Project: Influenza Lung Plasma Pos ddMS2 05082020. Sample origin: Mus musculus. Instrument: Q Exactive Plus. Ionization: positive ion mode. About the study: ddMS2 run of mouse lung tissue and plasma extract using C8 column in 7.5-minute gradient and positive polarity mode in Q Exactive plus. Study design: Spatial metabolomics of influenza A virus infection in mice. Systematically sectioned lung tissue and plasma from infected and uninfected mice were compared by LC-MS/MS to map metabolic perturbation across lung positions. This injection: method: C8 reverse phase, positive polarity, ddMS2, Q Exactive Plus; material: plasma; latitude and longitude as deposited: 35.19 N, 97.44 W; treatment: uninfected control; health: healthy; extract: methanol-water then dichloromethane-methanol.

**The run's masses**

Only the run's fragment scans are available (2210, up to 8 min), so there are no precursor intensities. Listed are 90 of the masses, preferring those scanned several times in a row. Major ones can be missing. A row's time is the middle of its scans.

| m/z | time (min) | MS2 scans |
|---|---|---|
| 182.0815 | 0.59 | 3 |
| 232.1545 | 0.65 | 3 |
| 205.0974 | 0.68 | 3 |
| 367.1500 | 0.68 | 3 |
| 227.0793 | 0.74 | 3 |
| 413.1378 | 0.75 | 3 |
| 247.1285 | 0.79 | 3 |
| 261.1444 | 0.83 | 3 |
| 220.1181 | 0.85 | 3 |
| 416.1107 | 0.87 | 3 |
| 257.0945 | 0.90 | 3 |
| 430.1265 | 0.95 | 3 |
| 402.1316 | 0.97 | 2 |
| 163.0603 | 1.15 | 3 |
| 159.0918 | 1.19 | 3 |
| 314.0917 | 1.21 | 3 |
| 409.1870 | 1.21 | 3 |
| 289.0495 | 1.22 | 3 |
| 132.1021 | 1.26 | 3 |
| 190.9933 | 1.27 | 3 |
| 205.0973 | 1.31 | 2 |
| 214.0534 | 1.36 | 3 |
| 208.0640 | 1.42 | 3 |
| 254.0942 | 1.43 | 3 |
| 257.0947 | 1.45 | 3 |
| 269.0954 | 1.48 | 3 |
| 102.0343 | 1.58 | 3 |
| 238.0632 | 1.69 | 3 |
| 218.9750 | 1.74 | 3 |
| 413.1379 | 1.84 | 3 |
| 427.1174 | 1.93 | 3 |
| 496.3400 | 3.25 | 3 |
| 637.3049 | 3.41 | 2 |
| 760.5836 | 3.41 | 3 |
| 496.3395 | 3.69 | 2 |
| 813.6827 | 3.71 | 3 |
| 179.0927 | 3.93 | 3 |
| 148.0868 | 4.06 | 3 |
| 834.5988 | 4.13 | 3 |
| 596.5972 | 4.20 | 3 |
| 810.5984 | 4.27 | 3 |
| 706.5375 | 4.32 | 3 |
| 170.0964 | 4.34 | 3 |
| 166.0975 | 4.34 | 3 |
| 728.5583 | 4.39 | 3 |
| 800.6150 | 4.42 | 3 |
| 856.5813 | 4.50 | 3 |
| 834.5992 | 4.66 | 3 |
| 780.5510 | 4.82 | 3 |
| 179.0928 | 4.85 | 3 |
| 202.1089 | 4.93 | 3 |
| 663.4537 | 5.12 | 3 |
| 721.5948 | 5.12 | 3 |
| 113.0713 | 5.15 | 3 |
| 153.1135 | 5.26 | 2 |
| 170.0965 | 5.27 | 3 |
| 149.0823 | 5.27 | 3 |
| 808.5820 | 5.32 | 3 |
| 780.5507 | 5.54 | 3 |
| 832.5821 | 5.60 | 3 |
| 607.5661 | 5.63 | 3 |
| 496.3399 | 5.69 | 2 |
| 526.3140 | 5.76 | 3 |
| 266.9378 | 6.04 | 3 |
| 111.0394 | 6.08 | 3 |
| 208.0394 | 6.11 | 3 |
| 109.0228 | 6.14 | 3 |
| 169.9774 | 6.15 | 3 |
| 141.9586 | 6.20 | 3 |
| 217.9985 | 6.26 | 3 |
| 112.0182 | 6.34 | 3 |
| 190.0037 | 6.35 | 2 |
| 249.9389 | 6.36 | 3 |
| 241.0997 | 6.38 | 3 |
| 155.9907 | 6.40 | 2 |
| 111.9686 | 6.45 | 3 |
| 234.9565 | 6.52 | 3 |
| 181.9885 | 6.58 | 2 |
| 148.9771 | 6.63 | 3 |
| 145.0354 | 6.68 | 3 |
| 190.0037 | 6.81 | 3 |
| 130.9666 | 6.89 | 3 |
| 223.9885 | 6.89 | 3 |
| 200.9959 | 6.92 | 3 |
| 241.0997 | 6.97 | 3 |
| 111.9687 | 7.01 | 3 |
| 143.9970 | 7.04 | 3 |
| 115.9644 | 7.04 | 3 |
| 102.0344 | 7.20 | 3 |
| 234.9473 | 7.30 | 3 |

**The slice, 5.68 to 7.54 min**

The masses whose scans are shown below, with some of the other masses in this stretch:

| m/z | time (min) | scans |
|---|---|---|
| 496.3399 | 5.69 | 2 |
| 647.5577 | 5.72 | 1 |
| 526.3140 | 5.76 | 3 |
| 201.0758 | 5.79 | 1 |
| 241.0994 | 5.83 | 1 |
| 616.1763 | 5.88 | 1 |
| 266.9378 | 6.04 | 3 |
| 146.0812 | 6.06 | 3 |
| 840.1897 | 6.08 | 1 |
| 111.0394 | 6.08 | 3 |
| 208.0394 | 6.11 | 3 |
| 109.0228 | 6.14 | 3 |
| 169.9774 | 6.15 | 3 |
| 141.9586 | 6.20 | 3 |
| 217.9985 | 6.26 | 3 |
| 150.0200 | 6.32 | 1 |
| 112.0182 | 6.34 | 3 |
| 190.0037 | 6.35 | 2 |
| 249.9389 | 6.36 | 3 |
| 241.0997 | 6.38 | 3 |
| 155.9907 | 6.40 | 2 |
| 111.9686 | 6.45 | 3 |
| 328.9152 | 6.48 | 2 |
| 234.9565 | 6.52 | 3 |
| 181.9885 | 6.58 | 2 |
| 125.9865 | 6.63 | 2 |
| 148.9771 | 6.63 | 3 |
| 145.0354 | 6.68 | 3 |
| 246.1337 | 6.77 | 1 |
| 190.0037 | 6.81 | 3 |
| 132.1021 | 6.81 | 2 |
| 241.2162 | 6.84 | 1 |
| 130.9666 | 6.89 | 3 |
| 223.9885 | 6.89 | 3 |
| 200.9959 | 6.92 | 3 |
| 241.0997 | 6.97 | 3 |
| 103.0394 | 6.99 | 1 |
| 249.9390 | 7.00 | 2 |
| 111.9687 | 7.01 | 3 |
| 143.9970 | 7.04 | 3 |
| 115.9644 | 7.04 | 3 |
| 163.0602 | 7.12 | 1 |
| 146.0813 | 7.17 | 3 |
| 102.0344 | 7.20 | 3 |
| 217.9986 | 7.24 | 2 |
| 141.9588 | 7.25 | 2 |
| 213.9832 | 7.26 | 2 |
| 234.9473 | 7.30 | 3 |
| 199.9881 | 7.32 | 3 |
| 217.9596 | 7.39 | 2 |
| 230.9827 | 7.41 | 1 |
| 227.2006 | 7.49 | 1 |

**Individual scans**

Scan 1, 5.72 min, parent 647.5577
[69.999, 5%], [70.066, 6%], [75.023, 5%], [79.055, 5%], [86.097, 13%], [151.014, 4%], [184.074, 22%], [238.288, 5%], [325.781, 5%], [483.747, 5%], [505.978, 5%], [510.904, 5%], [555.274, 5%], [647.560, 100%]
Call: By mass alone: 86.097 C5H12N+, 79.055 C6H7+, 70.066 C4H8N+. Possible markers: 70.066 (proline immonium). No formula scored well. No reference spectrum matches.

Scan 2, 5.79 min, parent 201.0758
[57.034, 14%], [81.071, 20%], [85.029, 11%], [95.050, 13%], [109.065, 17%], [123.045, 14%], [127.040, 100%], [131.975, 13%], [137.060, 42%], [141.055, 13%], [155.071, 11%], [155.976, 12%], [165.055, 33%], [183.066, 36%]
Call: The ion is C9H13O5+. Confidence 0.99.
Annotated peaks: 57.034: C3H5O+ (loss of C6H8O4); 81.071: C6H9+ (loss of C3H4O5); 85.029: C4H5O2+ (loss of C5H8O3); 95.050: C6H7O+ (loss of C3H6O4); 109.065: C7H9O+ (loss of C2H4O4); 123.045: C7H7O2+ (loss of C2H6O3); 127.040: C6H7O3+ (loss of C3H6O2); 137.060: C8H9O2+ (loss of CH2O2 + H2O); 141.055: C7H9O3+ (loss of C2H4O2); 155.071: C8H11O3+ (loss of CH2O2); 165.055: C9H9O3+ (loss of 2 H2O); 183.066: C9H11O4+ (loss of H2O)

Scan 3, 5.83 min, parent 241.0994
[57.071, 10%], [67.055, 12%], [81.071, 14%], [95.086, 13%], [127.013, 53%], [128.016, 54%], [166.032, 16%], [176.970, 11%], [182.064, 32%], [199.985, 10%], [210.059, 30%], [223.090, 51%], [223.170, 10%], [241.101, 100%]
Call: Neutral losses: H2O to 223.090, CH5N to 210.059. By mass alone: 95.086 C7H11+, 81.071 C6H9+, 67.055 C5H7+, 57.071 C4H9+. No formula scored well. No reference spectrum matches.

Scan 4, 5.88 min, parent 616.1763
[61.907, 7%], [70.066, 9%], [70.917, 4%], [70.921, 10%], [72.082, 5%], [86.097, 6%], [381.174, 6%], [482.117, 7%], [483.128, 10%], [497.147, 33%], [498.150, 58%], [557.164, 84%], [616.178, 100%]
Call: By mass alone: 86.097 C5H12N+, 70.066 C4H8N+. No formula scored well. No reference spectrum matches.

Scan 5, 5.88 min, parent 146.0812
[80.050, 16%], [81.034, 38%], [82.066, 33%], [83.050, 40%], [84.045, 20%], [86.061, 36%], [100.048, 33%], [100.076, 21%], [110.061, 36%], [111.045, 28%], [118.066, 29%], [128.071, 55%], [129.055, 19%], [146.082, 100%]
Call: The ion is C6H12NO3+. Confidence 1.00.
Annotated peaks: 80.050: C5H6N+; 81.034: C5H5O+; 82.066: C5H8N+ (loss of CH2O2 + H2O); 83.050: C5H7O+ (loss of CH5NO2); 84.045: C4H6NO+ (loss of C2H6O2); 86.061: C4H8NO+ (loss of C2H4O2); 100.076: C5H10NO+ (loss of CH2O2); 110.061: C6H8NO+ (loss of 2 H2O); 111.045: C6H7O2+ (loss of H2O + NH3); 128.071: C6H10NO2+ (loss of H2O); 129.055: C6H9O3+ (loss of NH3); 146.082: C6H12NO3+ (precursor)

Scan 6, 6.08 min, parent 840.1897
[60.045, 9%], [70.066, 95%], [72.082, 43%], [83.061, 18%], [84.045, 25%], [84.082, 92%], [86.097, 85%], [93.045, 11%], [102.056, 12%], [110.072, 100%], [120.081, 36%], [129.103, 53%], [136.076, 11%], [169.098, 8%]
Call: By mass alone: 136.076 C8H10NO+, 129.103 C6H13N2O+, 120.081 C8H10N+, 110.072 C5H8N3+, 102.056 C4H8NO2+, 93.045 C5H5N2+, 86.097 C5H12N+, 84.082 C5H10N+, 84.045 C4H6NO+, 83.061 C4H7N2+, 72.082 C4H10N+, 70.066 C4H8N+, 60.045 C2H6NO+. Possible markers: 120.081 (phenylalanine immonium), 110.072 (histidine immonium), 86.097 (leucine or isoleucine immonium). No formula scored well. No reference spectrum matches.

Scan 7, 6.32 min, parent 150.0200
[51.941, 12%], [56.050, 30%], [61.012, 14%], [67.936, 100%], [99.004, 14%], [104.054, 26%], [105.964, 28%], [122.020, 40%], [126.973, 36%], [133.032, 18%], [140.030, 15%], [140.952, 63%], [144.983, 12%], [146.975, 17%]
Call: No formula scored well. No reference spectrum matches.

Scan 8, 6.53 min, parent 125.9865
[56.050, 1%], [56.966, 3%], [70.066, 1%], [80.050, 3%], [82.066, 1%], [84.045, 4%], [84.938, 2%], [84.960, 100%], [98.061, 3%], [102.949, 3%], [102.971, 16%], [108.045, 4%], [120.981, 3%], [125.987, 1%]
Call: Likely calcium adduct ion: CaC3H4NO2+. Confidence 0.65.

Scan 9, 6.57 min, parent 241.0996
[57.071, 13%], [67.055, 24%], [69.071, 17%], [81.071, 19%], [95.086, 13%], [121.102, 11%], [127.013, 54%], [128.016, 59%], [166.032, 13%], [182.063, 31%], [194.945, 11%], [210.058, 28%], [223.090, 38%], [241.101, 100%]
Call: Likely iron adduct ion: FeC10H21N2O+. This scan alone may not settle the call. Confidence 0.88.

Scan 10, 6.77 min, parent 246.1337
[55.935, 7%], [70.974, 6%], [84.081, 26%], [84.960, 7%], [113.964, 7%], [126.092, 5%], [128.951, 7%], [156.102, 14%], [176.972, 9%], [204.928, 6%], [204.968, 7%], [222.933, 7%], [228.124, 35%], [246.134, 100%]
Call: Ion formula probably C11H20NO5+. Confidence 0.68.
Annotated peaks: 84.081: C5H10N+ (loss of C6H10O5); 126.092: C7H12NO+ (loss of C4H8O4); 156.102: C8H14NO2+ (loss of C3H6O3); 228.124: C11H18NO4+ (loss of H2O); 246.134: C11H20NO5+ (precursor)

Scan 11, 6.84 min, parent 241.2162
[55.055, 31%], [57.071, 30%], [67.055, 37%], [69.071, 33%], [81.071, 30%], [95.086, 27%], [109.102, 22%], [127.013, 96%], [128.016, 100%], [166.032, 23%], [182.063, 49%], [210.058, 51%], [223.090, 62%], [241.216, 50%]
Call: The ion is C15H29O2+.

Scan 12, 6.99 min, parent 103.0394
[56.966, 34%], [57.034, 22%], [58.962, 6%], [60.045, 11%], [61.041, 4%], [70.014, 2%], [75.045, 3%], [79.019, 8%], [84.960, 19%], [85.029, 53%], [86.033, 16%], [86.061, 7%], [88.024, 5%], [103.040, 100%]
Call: Ion formula probably C4H7O3+. This spectrum alone may not be enough to confirm it.

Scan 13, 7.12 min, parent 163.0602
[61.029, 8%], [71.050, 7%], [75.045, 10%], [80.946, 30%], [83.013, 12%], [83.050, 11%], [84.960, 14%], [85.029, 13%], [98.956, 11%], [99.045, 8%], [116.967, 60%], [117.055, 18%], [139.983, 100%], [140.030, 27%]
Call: Ion formula probably C6H11O5+. Much of the strong signal is not assigned to this ion.

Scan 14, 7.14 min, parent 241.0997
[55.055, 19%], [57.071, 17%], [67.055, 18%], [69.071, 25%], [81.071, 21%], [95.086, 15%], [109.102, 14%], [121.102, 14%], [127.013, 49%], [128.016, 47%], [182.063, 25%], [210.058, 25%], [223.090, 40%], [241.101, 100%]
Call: Neutral losses: H2O to 223.090, CH5N to 210.058. By mass alone: 121.102 C9H13+, 109.102 C8H13+, 95.086 C7H11+, 81.071 C6H9+, 69.071 C5H9+, 67.055 C5H7+, 57.071 C4H9+, 55.055 C4H7+. No formula scored well. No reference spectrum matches.

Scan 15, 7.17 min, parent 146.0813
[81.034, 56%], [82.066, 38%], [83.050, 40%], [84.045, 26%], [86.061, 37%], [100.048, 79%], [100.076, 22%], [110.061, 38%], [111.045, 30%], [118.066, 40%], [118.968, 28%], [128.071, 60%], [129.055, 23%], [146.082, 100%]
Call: The ion is C6H12NO3+. Confidence 1.00.
Annotated peaks: 81.034: C5H5O+; 82.066: C5H8N+ (loss of CH2O2 + H2O); 83.050: C5H7O+ (loss of CH5NO2); 84.045: C4H6NO+ (loss of C2H6O2); 86.061: C4H8NO+ (loss of C2H4O2); 100.076: C5H10NO+ (loss of CH2O2); 110.061: C6H8NO+ (loss of 2 H2O); 111.045: C6H7O2+ (loss of H2O + NH3); 128.071: C6H10NO2+ (loss of H2O); 129.055: C6H9O3+ (loss of NH3); 146.082: C6H12NO3+ (precursor)

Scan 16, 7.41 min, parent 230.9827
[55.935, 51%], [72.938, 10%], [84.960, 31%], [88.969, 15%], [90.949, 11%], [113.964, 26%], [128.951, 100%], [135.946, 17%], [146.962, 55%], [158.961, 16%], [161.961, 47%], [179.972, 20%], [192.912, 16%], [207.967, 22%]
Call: Likely inorganic or metal-containing ion. Confidence 0.80.

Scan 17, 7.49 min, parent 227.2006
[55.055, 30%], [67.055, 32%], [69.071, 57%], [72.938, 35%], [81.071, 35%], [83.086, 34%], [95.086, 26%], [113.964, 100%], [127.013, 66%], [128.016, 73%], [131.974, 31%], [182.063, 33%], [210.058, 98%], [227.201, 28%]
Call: The ion is C14H27O2+. Much of the strong signal is not assigned to this ion.

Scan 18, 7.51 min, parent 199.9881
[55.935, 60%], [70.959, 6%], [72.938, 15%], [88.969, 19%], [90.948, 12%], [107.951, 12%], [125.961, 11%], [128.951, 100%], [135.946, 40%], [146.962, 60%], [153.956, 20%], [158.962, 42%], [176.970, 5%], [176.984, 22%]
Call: Likely inorganic or metal-containing ion. Confidence 0.80.

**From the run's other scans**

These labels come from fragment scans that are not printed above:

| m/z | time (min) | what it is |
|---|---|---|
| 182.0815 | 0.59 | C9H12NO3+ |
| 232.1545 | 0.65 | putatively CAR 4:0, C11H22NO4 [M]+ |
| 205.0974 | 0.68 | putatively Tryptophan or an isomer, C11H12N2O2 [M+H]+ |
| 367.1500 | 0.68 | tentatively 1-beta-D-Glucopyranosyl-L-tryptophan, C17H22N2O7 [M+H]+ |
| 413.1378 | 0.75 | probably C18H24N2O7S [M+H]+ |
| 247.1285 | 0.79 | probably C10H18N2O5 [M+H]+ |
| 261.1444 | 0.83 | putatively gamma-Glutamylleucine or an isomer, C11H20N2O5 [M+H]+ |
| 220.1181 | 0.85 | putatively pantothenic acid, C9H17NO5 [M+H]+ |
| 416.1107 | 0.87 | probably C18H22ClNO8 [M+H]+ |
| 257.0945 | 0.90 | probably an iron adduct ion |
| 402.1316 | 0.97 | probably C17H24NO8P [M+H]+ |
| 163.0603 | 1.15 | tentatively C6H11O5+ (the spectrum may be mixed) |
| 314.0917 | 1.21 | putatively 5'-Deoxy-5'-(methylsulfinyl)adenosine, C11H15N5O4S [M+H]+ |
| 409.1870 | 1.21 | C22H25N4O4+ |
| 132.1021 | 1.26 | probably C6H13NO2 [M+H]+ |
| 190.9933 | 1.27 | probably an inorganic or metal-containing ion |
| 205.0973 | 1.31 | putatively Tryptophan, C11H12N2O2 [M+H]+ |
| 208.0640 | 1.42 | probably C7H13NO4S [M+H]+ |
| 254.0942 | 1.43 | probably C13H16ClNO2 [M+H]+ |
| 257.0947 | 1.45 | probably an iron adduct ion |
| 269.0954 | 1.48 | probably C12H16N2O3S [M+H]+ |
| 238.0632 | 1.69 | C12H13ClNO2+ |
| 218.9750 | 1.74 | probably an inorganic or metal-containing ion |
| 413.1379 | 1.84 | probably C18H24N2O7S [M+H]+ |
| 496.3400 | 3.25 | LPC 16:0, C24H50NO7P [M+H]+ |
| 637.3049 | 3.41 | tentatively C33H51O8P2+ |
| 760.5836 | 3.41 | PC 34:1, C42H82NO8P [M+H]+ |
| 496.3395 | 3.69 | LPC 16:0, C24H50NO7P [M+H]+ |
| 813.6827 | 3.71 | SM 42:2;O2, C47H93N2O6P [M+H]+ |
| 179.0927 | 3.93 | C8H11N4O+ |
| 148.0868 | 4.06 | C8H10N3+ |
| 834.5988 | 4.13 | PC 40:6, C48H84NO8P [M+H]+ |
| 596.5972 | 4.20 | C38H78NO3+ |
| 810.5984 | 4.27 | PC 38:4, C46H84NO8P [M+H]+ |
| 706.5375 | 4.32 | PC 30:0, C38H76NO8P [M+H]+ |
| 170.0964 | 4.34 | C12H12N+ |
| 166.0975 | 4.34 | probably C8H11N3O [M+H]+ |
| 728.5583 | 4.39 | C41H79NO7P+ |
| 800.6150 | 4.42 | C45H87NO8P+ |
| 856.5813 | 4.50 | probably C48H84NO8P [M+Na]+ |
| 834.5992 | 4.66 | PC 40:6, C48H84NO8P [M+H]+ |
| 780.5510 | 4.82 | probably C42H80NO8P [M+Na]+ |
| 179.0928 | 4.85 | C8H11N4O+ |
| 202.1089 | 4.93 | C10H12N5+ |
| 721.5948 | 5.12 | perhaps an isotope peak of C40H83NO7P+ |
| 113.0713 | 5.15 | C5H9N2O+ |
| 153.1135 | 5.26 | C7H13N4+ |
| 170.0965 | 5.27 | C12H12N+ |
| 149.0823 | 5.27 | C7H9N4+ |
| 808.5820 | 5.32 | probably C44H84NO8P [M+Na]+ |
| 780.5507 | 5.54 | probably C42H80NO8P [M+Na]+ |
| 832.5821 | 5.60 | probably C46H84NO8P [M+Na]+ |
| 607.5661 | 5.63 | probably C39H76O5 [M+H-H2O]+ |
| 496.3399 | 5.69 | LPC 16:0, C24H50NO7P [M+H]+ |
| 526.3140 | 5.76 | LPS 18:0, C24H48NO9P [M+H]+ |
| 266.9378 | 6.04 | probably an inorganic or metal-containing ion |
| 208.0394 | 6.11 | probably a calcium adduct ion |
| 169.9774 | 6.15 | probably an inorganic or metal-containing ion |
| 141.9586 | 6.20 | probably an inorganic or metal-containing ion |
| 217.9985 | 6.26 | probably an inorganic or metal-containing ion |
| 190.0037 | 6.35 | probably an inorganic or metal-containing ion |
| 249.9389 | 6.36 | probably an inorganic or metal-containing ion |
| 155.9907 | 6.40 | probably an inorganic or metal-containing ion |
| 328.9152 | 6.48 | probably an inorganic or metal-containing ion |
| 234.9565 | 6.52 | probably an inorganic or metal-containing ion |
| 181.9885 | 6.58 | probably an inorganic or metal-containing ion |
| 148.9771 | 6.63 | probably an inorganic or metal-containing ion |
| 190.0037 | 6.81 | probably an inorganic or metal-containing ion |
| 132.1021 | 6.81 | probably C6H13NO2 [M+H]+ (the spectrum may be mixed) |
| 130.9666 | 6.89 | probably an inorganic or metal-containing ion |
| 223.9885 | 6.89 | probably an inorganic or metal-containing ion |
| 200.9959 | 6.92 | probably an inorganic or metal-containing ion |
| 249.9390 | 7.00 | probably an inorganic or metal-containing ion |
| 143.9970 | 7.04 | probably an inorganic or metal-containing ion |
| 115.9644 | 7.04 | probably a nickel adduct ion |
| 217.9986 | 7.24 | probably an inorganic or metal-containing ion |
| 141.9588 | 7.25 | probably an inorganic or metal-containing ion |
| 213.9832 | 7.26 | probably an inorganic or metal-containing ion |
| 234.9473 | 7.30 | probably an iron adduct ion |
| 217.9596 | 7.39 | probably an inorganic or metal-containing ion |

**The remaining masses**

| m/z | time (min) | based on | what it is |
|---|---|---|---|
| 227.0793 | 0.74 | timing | probably [M+Na]+ of the molecule that gives 205.0974 (putatively Tryptophan or an isomer) |
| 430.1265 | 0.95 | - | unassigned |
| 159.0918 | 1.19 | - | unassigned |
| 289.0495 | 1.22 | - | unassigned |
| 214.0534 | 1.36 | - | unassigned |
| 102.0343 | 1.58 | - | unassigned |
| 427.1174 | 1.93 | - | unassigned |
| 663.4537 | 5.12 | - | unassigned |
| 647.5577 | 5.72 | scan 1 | unassigned |
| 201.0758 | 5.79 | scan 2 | C9H13O5+ |
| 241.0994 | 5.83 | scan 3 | unassigned |
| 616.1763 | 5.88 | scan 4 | unassigned |
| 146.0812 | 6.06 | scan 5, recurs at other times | C6H12NO3+ (perhaps background, or a peak's tail) |
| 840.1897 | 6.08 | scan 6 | unassigned |
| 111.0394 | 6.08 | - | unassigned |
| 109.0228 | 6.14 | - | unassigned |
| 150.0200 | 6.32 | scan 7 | unassigned |
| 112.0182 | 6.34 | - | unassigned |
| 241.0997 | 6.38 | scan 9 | probably an iron adduct ion |
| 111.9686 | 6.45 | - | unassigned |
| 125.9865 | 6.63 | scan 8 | probably a calcium adduct ion |
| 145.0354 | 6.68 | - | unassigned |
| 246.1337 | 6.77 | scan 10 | tentatively C11H20NO5+ |
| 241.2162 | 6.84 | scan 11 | probably C15H29O2+ |
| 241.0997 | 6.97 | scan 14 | unassigned |
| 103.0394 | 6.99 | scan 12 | tentatively C4H7O3+ |
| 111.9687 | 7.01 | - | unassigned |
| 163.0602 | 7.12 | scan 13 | tentatively C6H11O5+ (the spectrum may be mixed) |
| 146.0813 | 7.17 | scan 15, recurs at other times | C6H12NO3+ (perhaps background, or a peak's tail) |
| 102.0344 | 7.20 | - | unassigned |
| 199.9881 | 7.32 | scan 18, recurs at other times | probably an inorganic or metal-containing ion (perhaps background, or a peak's tail) |
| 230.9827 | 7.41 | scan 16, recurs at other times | probably an inorganic or metal-containing ion (perhaps background, or a peak's tail) |
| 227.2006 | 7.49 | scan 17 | probably C14H27O2+ (the spectrum may be mixed) |

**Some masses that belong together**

- At 0.68 min, 2 masses probably come from one molecule, putatively Tryptophan or an isomer (C11H12N2O2): 205.0974 [M+H]+ and 227.0793 [M+Na]+.